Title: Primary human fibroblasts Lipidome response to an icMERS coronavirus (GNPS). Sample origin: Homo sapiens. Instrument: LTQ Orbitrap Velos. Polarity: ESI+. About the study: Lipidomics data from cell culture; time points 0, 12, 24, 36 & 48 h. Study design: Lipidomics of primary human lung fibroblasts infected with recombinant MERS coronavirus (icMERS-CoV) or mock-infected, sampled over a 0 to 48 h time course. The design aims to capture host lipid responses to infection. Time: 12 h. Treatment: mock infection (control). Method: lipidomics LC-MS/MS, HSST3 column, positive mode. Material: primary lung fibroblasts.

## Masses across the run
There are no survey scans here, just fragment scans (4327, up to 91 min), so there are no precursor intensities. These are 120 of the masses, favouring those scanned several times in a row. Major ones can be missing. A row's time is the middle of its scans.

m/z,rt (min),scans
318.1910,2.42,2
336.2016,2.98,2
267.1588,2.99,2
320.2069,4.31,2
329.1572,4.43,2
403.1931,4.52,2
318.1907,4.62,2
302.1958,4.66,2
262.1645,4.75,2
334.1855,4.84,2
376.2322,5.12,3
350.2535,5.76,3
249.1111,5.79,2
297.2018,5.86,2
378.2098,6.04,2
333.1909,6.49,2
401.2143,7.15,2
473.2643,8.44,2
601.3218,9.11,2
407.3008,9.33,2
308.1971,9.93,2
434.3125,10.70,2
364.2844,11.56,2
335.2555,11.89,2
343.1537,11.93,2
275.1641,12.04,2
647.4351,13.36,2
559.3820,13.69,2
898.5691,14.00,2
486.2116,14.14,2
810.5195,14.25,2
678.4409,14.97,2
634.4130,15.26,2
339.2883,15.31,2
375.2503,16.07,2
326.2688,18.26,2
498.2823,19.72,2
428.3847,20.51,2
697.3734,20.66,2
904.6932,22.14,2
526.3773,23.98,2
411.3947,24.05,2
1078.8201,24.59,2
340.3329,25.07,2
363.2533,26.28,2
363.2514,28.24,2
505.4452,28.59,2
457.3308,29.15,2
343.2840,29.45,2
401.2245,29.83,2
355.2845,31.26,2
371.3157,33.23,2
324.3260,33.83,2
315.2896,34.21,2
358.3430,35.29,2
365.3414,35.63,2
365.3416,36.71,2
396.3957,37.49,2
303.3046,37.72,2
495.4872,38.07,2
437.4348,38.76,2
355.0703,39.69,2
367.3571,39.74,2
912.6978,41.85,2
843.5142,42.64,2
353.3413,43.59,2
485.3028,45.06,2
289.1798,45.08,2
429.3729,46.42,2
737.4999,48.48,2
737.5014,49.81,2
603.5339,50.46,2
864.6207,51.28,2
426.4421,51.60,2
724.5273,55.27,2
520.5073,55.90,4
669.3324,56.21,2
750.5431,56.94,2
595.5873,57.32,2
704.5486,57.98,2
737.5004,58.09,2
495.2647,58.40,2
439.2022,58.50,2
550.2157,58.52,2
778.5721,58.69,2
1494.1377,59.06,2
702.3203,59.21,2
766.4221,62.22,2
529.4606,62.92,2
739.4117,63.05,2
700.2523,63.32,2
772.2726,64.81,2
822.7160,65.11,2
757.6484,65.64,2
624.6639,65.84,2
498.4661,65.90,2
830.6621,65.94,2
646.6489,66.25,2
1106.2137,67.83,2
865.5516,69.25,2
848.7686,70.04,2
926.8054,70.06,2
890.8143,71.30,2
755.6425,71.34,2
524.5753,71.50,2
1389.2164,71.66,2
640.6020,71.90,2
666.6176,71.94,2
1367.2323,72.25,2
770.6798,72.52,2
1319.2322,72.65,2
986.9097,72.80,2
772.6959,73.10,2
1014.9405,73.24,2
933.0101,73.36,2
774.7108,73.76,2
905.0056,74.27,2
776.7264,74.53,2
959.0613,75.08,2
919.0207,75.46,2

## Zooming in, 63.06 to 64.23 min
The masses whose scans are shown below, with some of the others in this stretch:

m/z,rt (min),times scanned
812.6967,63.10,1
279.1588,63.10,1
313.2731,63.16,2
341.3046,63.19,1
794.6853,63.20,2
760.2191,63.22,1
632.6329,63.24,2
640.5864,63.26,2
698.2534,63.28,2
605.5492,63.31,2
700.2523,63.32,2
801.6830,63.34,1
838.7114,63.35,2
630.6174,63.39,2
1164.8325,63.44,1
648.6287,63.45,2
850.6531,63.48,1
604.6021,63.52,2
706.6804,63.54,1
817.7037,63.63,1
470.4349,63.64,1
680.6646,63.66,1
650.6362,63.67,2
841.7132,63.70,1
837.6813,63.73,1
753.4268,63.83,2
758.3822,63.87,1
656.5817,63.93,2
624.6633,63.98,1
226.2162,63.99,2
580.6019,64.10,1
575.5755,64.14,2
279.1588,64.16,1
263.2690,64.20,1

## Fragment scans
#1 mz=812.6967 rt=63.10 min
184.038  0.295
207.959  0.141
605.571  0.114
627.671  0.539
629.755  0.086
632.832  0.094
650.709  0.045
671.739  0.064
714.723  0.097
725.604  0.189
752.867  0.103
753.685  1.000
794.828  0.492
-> Ion formula probably C48H94NO8+. This scan alone may not settle the call.

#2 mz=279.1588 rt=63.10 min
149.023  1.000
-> [M+H]+ of C16H22O4; a weak lead is Dibutyl phthalate, CCCCOC(=O)c1ccccc1C(=O)OCCCC or something close to it.
Peaks: 149.023 = C8H5O3+

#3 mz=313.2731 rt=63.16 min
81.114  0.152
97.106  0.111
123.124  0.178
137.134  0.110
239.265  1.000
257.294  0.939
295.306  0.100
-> Ion formula probably C19H37O3+. This scan alone may not settle the call. Much of the strong signal is not assigned to this ion.

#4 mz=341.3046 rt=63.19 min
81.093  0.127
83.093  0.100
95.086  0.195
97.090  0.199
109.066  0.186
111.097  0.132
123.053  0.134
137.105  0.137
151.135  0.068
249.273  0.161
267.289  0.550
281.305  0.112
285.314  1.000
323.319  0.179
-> Ion formula probably C21H41O3+.

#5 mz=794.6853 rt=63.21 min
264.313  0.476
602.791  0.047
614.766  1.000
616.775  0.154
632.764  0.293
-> Ion formula C48H92NO7+; adduct and structure open. This scan alone may not settle the call. Much of the strong signal is not assigned to this ion.

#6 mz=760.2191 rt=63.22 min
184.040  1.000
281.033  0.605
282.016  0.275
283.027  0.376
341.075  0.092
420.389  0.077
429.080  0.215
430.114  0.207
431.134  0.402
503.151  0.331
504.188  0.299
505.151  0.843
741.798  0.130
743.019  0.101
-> Reads as siloxane background ion. This scan alone may not settle the call.

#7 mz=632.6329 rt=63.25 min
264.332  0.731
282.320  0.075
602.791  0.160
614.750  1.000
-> Ion formula C42H82NO2+; adduct and structure open. This scan alone may not settle the call. Much of the strong signal is not assigned to this ion.

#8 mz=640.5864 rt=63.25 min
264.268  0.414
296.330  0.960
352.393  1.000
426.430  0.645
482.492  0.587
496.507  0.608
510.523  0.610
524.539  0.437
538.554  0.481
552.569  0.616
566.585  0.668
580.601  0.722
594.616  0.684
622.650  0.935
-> Ion formula C39H78NO5+; adduct and structure open.
Peaks: 566.585 = C37H76NO2+ loss of C2H2O3; 552.569 = C36H74NO2+ loss of C3H4O3; 538.554 = C35H72NO2+; 524.539 = C34H70NO2+; 510.523 = C33H68NO2+; 496.507 = C32H66NO2+; 482.492 = C31H64NO2+; 426.430 = C27H56NO2+; 352.393 = C24H50N+; 296.330 = C20H42N+; 264.268 = C18H34N+

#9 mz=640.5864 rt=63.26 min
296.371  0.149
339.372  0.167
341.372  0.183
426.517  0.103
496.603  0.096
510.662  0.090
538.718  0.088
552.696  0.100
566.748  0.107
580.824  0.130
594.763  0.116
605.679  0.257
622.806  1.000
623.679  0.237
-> Ion formula C39H78NO5+; adduct and structure open. This scan alone may not settle the call. Much of the strong signal is not assigned to this ion.

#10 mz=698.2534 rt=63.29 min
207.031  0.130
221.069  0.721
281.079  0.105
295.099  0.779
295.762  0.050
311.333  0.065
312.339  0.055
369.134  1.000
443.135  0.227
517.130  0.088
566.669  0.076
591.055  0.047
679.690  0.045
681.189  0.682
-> Reads as siloxane background ion. This scan alone may not settle the call.

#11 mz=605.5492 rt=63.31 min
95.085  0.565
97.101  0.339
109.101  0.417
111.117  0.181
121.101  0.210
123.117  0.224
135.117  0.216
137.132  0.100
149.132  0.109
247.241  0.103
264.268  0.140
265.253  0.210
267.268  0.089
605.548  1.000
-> Likely formula C39H74O5 ([M+H-H2O]+, ion C39H73O4+). Class: Glycerolipids.
Peaks: 605.548 = precursor; 267.268 = C18H35O+; 265.253 = C18H33O+; 247.241 = C18H31+; 149.132 = C11H17+; 137.132 = C10H17+; 135.117 = C10H15+; 123.117 = C9H15+; 121.101 = C9H13+; 111.117 = C8H15+; 109.101 = C8H13+; 97.101 = C7H13+; 95.085 = C7H11+

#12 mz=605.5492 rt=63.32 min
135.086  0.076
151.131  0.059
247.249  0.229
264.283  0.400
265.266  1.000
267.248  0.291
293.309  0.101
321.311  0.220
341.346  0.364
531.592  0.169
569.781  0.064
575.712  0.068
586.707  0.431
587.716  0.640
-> Ion formula C39H73O4+; adduct and structure open. This scan alone may not settle the call.

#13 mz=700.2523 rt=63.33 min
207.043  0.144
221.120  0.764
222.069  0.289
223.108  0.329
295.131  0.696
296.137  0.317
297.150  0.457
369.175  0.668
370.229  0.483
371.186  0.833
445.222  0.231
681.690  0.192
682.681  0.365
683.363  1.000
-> Reads as siloxane background ion. This scan alone may not settle the call.

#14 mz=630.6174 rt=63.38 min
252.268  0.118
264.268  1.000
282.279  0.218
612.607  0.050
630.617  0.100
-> Ion formula C42H80NO2+; adduct and structure open.
Peaks: 630.617 = precursor; 612.607 = C42H78NO+ loss of H2O; 282.279 = C18H36NO+; 264.268 = C18H34N+; 252.268 = C17H34N+

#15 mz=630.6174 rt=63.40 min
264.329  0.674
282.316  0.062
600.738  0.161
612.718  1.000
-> Ion formula C42H80NO2+; adduct and structure open. This scan alone may not settle the call. Much of the strong signal is not assigned to this ion.

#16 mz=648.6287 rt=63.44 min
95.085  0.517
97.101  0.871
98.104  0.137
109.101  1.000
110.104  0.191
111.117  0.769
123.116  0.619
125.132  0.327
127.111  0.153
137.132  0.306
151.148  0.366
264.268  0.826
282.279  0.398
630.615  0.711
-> [M+H]+ of Cer 18:1;O2/24:1, C42H81NO3 (rule-based lipid annotation).
Peaks: 630.615 = C42H80NO2+ loss of H2O; 282.279 = C18H36NO+; 264.268 = C18H34N+; 151.148 = C11H19+; 137.132 = C10H17+; 127.111 = C8H15O+; 125.132 = C9H17+; 123.116 = C9H15+; 111.117 = C8H15+; 109.101 = C8H13+; 97.101 = C7H13+; 95.085 = C7H11+

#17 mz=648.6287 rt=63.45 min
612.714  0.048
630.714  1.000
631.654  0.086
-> Ion formula C42H82NO3+; adduct and structure open. This scan alone may not settle the call. Much of the strong signal is not assigned to this ion.

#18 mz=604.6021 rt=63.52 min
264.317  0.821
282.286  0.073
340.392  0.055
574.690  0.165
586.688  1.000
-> Ion formula C40H78NO2+; adduct and structure open. This scan alone may not settle the call. Much of the strong signal is not assigned to this ion.

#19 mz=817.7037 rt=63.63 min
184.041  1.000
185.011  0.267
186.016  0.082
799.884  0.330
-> Ion formula probably C47H96N2O6P+. The selected precursor is its M+2 isotope peak.

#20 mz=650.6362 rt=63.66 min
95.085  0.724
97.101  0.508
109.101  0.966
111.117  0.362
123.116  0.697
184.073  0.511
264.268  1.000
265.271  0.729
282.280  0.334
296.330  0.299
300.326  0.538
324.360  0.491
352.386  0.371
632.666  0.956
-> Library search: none. Formula: undetermined. By mass alone: 123.116 C9H15+, 111.117 C8H15+, 109.101 C8H13+, 97.101 C7H13+, 95.085 C7H11+.

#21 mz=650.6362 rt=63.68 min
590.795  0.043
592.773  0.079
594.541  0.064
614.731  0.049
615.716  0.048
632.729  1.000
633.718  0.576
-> Reads as inorganic or metal-containing ion.

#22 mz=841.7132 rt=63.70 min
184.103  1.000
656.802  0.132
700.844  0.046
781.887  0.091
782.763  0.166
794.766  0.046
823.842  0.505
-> Ion formula probably C49H98N2O6P+. This scan alone may not settle the call.

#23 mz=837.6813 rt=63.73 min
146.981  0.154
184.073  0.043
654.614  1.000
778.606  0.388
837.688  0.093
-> Likely the lipid SM 42:1;O2 (C47H95N2O6P, [M+Na]+).
Peaks: 837.688 = precursor; 778.606 = C44H86NNaO6P+ loss of C3H9N; 146.981 = C2H5NaO4P+

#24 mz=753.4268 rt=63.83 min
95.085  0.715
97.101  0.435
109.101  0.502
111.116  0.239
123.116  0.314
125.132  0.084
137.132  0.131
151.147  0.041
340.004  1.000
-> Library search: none. Formula: undetermined. By mass alone: 137.132 C10H17+, 125.132 C9H17+, 123.116 C9H15+, 111.116 C8H15+, 109.101 C8H13+, 97.101 C7H13+, 95.085 C7H11+.

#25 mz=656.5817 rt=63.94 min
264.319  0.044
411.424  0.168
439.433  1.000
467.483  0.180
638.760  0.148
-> Ion formula C39H78NO6+; adduct and structure open. This scan alone may not settle the call.

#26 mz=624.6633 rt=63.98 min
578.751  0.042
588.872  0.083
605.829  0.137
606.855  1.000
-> Reads as inorganic or metal-containing ion. This scan alone may not settle the call.

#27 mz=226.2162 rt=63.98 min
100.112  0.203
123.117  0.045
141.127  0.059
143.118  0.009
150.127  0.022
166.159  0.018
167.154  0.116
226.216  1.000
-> Ion formula probably C14H28NO+. This scan alone may not settle the call.
Peaks: 226.216 = precursor; 166.159 = C11H20N+ loss of C3H8O; 141.127 = C9H17O+ loss of C5H11N; 123.117 = C9H15+; 100.112 = C6H14N+

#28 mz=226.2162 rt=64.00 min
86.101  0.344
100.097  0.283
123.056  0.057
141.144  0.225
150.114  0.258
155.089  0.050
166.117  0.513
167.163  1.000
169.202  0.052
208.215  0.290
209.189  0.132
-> Ion formula probably C14H28NO+. This scan alone may not settle the call. Much of the strong signal is not assigned to this ion.

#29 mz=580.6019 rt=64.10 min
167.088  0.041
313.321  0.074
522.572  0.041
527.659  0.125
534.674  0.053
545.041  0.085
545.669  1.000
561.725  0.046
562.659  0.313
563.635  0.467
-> Ion formula probably C38H78NO2+. This scan alone may not settle the call.

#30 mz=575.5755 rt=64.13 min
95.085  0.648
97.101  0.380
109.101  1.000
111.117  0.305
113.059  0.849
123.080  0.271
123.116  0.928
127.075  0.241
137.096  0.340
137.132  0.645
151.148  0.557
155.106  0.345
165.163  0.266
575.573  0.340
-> Ion formula probably C39H75O2+.
Peaks: 575.573 = precursor; 165.163 = C12H21+; 155.106 = C9H15O2+; 151.148 = C11H19+; 137.132 = C10H17+; 137.096 = C9H13O+; 127.075 = C7H11O2+; 123.116 = C9H15+; 123.080 = C8H11O+; 113.059 = C6H9O2+; 111.117 = C8H15+; 109.101 = C8H13+; 97.101 = C7H13+; 95.085 = C7H11+

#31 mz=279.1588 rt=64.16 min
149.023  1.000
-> [M+H]+ of C16H22O4; a weak lead is Dibutyl phthalate, CCCCOC(=O)c1ccccc1C(=O)OCCCC or something close to it.
Peaks: 149.023 = C8H5O3+

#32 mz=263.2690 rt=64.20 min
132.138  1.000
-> Ion formula probably C14H35N2O2+.
Peaks: 132.138 = C7H18NO+

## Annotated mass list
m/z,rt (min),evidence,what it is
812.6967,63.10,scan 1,tentatively C48H94NO8+
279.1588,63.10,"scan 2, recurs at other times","tentatively Dibutyl phthalate or an isomer, C16H22O4 [M+H]+, usually a lab contaminant (perhaps background, or a peak's tail)"
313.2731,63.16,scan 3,tentatively C19H37O3+ (the spectrum may be mixed)
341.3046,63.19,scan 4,tentatively C21H41O3+
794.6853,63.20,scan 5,probably C48H92NO7+ (the spectrum may be mixed)
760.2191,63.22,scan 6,probably a siloxane background ion
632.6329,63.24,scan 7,probably C42H82NO2+ (the spectrum may be mixed)
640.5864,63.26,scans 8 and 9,C39H78NO5+
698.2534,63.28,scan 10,probably a siloxane background ion
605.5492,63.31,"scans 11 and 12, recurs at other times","probably C39H74O5 [M+H-H2O]+ (perhaps background, or a peak's tail)"
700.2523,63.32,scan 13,probably a siloxane background ion
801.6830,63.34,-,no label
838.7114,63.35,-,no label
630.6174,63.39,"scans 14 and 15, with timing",probably [M+H-H2O]+ of the molecule that gives 648.6287 (Cer 18:1;O2/24:1)
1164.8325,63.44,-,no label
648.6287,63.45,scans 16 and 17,"Cer 18:1;O2/24:1, C42H81NO3 [M+H]+"
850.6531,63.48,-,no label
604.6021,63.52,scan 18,probably C40H78NO2+ (the spectrum may be mixed)
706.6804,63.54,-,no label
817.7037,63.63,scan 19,perhaps an isotope peak of C47H96N2O6P+
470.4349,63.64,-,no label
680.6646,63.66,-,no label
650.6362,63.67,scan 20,no label
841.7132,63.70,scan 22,tentatively C49H98N2O6P+
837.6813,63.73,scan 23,"likely SM 42:1;O2, C47H95N2O6P [M+Na]+"
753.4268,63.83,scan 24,no label
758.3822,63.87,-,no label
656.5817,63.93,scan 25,probably C39H78NO6+
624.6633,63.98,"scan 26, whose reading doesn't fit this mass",no label
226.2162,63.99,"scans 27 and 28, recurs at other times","tentatively C14H28NO+ (perhaps background, or a peak's tail)"
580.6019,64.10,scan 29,tentatively C38H78NO2+
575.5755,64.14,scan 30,tentatively C39H75O2+
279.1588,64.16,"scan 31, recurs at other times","tentatively Dibutyl phthalate or an isomer, C16H22O4 [M+H]+, usually a lab contaminant (perhaps background, or a peak's tail)"
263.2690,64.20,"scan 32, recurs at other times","tentatively C14H35N2O2+ (perhaps background, or a peak's tail)"

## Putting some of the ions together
- At 63.45 min, 2 masses probably come from one molecule, Cer 18:1;O2/24:1 (C42H81NO3): 648.6287 [M+H]+ and 630.6174 [M+H-H2O]+.